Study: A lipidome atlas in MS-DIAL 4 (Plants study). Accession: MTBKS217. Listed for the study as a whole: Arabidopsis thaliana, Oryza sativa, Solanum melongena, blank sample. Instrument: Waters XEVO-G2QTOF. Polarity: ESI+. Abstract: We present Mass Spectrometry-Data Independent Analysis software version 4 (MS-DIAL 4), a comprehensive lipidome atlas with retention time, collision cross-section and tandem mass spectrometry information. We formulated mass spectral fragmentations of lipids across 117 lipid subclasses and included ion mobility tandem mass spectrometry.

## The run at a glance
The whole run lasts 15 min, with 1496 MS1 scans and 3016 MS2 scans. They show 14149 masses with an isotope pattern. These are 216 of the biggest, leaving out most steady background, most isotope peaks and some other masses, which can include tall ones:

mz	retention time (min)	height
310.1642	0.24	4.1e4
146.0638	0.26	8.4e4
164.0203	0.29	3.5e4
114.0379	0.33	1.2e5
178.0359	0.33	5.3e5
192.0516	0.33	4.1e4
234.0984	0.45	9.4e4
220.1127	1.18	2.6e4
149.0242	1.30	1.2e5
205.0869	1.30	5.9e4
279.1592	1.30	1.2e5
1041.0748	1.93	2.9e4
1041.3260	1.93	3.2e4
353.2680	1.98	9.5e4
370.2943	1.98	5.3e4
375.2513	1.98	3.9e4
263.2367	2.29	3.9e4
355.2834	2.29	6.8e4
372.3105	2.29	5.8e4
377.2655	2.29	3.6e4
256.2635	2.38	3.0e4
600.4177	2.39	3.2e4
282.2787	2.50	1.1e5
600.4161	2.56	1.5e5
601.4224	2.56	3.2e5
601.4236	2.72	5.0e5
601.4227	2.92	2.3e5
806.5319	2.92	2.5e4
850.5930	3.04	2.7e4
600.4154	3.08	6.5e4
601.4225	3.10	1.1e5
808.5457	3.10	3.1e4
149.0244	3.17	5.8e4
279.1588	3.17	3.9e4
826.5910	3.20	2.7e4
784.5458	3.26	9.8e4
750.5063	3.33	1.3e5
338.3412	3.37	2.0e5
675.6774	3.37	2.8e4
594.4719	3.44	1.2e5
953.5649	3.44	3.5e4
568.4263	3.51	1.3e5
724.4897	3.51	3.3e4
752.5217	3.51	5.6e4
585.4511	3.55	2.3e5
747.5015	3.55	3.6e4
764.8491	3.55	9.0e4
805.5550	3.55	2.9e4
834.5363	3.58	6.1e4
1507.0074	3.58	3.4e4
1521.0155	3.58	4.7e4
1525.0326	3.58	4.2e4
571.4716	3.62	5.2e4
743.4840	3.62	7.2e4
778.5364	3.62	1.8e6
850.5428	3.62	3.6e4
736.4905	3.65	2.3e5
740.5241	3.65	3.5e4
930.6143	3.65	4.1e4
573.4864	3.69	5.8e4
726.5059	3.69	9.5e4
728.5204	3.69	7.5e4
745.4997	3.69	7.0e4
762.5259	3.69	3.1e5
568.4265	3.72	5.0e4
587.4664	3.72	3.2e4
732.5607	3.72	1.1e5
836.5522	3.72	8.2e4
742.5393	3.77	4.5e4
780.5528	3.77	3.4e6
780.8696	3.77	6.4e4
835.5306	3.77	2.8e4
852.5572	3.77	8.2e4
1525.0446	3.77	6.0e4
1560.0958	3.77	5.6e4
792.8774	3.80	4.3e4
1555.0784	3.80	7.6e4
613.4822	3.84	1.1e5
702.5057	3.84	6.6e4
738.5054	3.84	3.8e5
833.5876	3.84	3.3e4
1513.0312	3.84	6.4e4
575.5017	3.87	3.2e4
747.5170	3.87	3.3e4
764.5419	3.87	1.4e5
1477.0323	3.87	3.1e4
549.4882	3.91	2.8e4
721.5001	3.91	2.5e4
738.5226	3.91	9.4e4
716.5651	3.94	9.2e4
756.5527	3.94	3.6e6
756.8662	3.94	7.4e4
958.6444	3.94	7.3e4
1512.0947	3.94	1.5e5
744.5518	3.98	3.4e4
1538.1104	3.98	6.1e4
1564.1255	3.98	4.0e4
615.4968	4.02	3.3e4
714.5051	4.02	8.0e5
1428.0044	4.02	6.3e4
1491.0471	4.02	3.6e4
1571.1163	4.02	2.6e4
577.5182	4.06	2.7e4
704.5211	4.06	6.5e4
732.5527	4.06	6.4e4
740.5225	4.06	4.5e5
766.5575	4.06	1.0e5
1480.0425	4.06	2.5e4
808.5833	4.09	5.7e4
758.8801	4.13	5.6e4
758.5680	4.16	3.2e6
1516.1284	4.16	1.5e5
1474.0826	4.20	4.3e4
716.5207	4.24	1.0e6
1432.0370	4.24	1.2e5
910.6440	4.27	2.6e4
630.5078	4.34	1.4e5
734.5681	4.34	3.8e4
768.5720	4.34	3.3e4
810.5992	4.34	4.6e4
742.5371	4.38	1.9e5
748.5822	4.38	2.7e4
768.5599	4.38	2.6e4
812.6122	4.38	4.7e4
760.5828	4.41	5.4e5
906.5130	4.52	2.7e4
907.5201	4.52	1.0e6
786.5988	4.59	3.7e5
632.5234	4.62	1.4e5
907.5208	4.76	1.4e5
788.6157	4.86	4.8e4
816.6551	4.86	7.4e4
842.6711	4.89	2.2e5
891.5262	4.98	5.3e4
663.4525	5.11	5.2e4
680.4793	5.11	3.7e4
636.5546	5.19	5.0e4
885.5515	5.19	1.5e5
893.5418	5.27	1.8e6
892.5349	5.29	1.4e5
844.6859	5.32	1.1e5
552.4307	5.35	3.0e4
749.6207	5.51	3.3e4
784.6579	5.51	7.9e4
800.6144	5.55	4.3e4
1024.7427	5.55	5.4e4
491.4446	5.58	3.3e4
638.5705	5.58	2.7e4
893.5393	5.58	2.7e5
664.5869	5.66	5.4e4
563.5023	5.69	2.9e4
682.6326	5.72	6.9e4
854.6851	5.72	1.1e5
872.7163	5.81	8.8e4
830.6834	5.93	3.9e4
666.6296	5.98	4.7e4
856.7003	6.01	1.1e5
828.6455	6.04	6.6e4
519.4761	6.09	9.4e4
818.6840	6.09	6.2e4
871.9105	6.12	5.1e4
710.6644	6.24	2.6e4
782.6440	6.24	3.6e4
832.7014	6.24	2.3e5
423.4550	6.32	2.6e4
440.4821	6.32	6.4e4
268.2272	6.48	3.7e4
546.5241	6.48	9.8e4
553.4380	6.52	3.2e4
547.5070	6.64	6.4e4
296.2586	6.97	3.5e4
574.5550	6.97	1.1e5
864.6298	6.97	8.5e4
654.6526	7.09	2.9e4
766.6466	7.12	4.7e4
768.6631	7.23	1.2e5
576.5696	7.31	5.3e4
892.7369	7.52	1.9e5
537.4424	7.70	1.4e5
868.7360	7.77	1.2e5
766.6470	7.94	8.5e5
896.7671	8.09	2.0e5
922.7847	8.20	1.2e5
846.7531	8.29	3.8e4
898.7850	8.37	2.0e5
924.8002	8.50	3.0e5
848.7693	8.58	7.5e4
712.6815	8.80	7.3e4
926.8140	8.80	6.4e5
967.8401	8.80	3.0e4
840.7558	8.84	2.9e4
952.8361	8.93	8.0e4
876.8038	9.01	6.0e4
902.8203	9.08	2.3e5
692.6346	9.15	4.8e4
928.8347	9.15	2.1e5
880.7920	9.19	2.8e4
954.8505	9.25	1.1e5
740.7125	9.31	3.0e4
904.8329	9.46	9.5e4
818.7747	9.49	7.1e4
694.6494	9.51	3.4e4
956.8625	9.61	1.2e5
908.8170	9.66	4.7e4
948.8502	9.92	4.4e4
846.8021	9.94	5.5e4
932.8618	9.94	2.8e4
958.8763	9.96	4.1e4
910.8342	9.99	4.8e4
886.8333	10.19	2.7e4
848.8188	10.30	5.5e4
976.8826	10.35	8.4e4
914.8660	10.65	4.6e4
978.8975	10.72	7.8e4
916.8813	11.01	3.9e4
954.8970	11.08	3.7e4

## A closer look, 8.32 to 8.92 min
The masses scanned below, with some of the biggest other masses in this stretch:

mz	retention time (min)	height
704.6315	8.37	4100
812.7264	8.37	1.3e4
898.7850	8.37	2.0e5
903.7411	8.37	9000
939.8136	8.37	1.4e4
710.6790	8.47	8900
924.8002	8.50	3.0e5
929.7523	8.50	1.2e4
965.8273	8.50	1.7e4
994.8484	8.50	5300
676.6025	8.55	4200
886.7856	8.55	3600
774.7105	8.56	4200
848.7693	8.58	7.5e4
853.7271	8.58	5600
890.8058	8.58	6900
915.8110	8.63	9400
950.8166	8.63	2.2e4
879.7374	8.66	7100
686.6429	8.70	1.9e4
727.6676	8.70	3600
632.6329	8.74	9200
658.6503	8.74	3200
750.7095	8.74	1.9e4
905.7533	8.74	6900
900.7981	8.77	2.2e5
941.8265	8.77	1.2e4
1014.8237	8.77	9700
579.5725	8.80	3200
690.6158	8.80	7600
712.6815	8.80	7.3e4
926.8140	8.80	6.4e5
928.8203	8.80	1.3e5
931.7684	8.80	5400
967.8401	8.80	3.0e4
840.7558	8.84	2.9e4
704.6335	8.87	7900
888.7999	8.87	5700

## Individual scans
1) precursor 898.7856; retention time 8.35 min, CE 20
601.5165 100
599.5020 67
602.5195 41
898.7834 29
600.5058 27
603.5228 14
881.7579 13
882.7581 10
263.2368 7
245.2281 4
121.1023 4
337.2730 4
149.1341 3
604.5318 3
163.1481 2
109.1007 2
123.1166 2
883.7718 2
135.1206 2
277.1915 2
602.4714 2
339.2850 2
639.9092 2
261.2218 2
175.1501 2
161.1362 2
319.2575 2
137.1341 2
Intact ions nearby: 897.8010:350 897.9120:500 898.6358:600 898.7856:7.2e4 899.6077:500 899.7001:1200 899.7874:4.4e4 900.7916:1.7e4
The ion is C57H104NO6+. Likely class: Glycerolipids.
Peak assignments:
- 898.7834 = C57H104NO6+ (precursor)
- 882.7581 = C56H100NO6+ (loss of CH4)
- 881.7579 = C57H101O6+ (loss of NH3)
- 599.5020 = C39H67O4+
- 263.2368 = C18H31O+

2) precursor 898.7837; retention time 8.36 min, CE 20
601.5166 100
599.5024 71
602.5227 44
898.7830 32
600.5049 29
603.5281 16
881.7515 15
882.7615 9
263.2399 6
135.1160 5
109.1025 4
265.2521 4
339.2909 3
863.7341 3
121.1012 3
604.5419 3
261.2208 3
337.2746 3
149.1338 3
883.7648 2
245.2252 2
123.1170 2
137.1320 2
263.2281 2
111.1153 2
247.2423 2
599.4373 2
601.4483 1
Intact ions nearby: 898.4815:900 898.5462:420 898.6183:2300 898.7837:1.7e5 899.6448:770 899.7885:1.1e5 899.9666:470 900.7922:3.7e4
The ion is C57H104NO6+.

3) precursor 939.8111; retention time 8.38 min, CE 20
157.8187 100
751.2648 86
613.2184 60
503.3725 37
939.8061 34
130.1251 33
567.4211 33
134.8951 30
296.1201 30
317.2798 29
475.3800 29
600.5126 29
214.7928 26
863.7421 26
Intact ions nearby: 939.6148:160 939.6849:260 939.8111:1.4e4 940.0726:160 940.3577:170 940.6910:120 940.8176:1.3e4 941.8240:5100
The ion is C59H107N2O6+. Another ion of the same compound would help confirm this. Some main peaks are unassigned, so the spectrum may be mixed.

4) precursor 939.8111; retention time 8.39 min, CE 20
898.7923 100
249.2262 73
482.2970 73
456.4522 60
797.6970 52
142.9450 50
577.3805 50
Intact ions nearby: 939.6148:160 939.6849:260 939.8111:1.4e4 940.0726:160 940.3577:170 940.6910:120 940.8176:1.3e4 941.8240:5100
The ion is C59H107N2O6+. Another ion of the same compound would help confirm this.

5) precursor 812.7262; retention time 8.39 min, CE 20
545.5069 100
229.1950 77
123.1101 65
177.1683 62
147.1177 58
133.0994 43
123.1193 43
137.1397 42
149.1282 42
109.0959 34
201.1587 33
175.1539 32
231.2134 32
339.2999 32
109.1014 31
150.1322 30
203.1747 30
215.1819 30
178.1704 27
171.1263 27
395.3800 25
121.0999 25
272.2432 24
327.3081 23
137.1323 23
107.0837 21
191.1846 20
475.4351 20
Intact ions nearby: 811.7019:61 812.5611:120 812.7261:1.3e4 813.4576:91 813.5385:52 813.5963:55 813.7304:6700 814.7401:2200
Low-mass fragments fit 149.1282 C6H17N2O2+, 147.1177 C11H15+, 109.1014 C8H13+. No confident formula. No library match.

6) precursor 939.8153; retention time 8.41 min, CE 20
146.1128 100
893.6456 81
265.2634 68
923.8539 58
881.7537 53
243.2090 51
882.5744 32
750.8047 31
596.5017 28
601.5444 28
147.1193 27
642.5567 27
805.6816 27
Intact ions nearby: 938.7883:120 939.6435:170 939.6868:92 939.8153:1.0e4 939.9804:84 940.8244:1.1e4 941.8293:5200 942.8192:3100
The ion is C59H107N2O6+. Another ion of the same compound would help confirm this. Some main peaks are unassigned, so the spectrum may be mixed.

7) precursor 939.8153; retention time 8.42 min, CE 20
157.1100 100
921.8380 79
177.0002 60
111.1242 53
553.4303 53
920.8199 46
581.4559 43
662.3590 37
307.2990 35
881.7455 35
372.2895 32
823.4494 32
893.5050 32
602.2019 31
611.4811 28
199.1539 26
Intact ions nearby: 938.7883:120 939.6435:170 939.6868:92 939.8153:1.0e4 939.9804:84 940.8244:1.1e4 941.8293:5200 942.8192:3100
Tentative composition C59H107N2O6+. Another ion of the same compound would help confirm this. Some main peaks are unassigned, so the spectrum may be mixed.

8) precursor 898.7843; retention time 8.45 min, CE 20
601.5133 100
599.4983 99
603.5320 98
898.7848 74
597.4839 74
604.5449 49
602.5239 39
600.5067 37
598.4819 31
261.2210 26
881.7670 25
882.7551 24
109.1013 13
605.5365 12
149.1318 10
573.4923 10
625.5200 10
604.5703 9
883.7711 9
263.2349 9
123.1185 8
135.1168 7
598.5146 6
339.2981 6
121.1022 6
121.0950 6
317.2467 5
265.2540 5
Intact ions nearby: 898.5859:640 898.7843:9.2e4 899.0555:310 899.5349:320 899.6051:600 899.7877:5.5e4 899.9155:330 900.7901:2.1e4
The ion is C57H104NO6+.

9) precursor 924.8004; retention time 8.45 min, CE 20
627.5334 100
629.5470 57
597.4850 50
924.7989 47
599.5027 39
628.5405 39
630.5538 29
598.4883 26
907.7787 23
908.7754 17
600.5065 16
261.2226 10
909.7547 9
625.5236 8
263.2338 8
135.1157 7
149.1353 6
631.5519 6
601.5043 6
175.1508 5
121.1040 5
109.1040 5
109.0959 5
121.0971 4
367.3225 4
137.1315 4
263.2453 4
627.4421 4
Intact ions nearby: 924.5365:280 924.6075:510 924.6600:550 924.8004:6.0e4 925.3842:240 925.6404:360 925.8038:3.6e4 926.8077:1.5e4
The ion is C59H106NO6+. A better scan would help confirm this.
Peak assignments:
- 924.7989 = C59H106NO6+ (precursor)
- 908.7754 = C58H102NO6+ (loss of CH4)
- 907.7787 = C59H103O6+ (loss of NH3)
- 627.5334 = C41H71O4+
- 625.5236 = C41H69O4+
- 599.5027 = C39H67O4+
- 598.4883 = C38H64NO4+
- 367.3225 = C23H43O3+
- 261.2226 = C18H29O+

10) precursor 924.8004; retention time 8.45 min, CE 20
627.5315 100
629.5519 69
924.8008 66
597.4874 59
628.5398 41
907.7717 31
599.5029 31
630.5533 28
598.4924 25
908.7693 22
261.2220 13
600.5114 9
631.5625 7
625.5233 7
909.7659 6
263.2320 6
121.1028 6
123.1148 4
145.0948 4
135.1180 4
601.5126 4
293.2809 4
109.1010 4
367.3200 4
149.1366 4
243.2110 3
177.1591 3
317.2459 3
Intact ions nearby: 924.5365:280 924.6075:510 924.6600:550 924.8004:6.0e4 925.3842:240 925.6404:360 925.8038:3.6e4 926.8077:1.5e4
The ion is C59H106NO6+.

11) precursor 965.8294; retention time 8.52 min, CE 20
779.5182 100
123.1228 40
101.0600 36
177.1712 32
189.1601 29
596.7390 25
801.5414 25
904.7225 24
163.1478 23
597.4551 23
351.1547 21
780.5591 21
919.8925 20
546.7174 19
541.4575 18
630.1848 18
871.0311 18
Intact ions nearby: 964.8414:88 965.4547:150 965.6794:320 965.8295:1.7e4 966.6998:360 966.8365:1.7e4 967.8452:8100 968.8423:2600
The ion is C61H109N2O6+. Another ion of the same compound would help confirm this. Some main peaks are unassigned, so the spectrum may be mixed.

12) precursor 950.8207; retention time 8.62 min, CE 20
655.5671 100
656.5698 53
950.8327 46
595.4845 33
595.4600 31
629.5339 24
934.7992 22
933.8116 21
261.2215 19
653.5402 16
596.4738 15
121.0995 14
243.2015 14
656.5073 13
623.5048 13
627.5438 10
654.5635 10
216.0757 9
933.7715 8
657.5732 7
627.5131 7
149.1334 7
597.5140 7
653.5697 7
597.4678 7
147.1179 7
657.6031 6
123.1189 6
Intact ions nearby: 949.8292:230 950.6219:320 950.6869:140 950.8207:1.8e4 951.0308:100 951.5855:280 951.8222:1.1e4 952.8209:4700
Tentative composition C61H108NO6+. Likely class: Glycerolipids.
Peak assignments:
- 934.7992 = C61H106O6+•
- 933.8116 = C61H107NO5+•
- 656.5073 = C41H68O6+•
- 655.5671 = C43H75O4+
- 654.5635 = C43H74O4+•
- 653.5697 = C40H77O6+
- 653.5402 = C42H71NO4+•
- 623.5048 = C41H67O4+
- 596.4738 = C38H62NO4+
- 595.4845 = C35H65NO6+•
- 595.4600 = C38H61NO4+•
- 261.2215 = C18H29O+
- 149.1334 = C11H17+
- 147.1179 = C11H15+

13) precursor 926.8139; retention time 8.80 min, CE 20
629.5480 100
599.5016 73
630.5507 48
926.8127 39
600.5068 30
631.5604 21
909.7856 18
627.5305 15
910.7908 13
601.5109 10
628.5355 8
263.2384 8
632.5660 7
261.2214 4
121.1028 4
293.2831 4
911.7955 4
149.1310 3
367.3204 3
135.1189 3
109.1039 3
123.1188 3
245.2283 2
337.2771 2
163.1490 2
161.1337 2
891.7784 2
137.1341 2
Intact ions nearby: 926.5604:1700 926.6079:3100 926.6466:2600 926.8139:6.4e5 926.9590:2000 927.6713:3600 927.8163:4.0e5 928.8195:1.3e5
The ion is C59H108NO6+.

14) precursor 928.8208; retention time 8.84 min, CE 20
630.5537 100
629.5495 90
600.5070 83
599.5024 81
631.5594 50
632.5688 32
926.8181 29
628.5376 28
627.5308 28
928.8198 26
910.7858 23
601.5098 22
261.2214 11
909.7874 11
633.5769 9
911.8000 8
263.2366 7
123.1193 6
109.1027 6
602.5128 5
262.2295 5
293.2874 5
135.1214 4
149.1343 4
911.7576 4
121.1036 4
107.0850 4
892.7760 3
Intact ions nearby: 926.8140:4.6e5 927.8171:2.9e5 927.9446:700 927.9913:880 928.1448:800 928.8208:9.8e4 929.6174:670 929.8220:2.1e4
The ion is C59H108NO6+. The selected precursor is its M+2 isotope peak.

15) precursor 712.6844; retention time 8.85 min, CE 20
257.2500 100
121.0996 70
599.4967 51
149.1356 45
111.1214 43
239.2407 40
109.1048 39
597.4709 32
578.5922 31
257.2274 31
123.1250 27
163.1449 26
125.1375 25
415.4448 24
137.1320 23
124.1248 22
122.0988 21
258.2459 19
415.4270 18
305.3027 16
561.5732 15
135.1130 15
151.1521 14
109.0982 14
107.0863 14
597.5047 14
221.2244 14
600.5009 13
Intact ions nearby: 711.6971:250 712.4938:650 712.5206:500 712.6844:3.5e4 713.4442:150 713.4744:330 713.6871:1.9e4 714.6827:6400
Tentative composition C44H90NO5+. A better scan would help confirm this. Some main peaks are unassigned, so the spectrum may be mixed.

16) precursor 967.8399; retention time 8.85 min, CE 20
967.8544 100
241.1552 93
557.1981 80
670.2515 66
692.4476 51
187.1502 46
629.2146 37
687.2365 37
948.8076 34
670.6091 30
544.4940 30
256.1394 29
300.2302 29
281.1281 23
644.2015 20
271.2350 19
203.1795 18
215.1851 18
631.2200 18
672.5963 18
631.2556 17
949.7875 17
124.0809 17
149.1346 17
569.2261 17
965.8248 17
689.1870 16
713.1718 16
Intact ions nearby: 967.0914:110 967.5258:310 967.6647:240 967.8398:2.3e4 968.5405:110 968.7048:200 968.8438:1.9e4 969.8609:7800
The ion is C61H111N2O6+. Another ion of the same compound would help confirm this. Some main peaks are unassigned, so the spectrum may be mixed.

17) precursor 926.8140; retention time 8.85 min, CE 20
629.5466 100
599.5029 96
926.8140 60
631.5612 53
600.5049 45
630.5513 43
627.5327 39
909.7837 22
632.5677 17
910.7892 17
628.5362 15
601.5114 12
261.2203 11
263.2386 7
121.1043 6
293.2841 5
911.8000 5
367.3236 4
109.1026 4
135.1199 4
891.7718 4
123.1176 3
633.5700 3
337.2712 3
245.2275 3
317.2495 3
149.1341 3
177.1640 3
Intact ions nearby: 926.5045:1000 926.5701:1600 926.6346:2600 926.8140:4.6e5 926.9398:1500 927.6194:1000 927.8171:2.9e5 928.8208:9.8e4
The ion is C59H108NO6+. Likely class: Glycerolipids.
Peak assignments:
- 926.8140 = C59H108NO6+ (precursor)
- 910.7892 = C58H104NO6+ (loss of CH4)
- 632.5677 = C40H74NO4+
- 601.5114 = C38H67NO4+•
- 599.5029 = C39H67O4+
- 367.3236 = C23H43O3+
- 293.2841 = C20H37O+
- 263.2386 = C18H31O+
- 109.1026 = C8H13+

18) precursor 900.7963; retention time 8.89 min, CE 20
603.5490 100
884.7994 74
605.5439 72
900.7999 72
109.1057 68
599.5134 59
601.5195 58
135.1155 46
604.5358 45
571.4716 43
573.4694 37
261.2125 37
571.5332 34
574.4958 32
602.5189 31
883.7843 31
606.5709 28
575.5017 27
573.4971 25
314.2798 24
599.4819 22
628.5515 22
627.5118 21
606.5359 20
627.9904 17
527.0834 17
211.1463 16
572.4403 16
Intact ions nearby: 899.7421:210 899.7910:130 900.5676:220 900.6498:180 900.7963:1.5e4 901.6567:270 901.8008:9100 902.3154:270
Tentative composition C57H106NO6+. Likely class: Glycerolipids.
Peak assignments:
- 900.7999 = C57H106NO6+ (precursor)
- 883.7843 = C57H103O6+ (loss of NH3)
- 628.5515 = C37H74NO6+
- 605.5439 = C38H71NO4+•
- 604.5358 = C38H70NO4+
- 602.5189 = C38H68NO4+
- 601.5195 = C39H69O4+
- 575.5017 = C37H67O4+
- 574.4958 = C37H66O4+•
- 571.5332 = C35H71O5+
- 571.4716 = C37H63O4+

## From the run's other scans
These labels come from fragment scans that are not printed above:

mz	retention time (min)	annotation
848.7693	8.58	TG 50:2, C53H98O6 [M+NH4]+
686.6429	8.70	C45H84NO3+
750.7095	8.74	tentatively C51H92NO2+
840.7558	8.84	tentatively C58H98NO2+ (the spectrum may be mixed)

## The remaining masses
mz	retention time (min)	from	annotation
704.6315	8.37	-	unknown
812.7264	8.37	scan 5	unknown
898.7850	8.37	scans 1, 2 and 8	C57H104NO6+
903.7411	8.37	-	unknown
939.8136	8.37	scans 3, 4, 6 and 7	probably C59H107N2O6+ (the spectrum may be mixed)
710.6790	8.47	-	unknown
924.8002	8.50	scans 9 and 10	probably C59H106NO6+
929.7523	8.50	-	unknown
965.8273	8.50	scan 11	probably C61H109N2O6+ (the spectrum may be mixed)
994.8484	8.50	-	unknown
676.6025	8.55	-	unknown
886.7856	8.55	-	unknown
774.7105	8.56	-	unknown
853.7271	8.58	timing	probably [M+Na]+ of the molecule that gives 848.7693 (TG 50:2)
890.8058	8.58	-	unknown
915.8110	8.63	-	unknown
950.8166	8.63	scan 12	tentatively C61H108NO6+
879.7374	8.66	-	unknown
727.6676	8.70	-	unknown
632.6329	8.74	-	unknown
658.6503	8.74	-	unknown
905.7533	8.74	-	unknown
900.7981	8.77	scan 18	tentatively C57H106NO6+
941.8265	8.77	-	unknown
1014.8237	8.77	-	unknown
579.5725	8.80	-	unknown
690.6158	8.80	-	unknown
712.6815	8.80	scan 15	tentatively C44H90NO5+ (the spectrum may be mixed)
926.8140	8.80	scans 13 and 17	probably C59H108NO6+
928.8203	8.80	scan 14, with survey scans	probably an isotope peak of 926.8140
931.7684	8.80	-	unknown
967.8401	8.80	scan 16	probably C61H111N2O6+ (the spectrum may be mixed)
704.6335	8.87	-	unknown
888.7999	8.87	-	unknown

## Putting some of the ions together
- At 8.58 min, 2 masses probably come from one molecule, TG 50:2 (C53H98O6): 848.7693 [M+NH4]+ and 853.7271 [M+Na]+.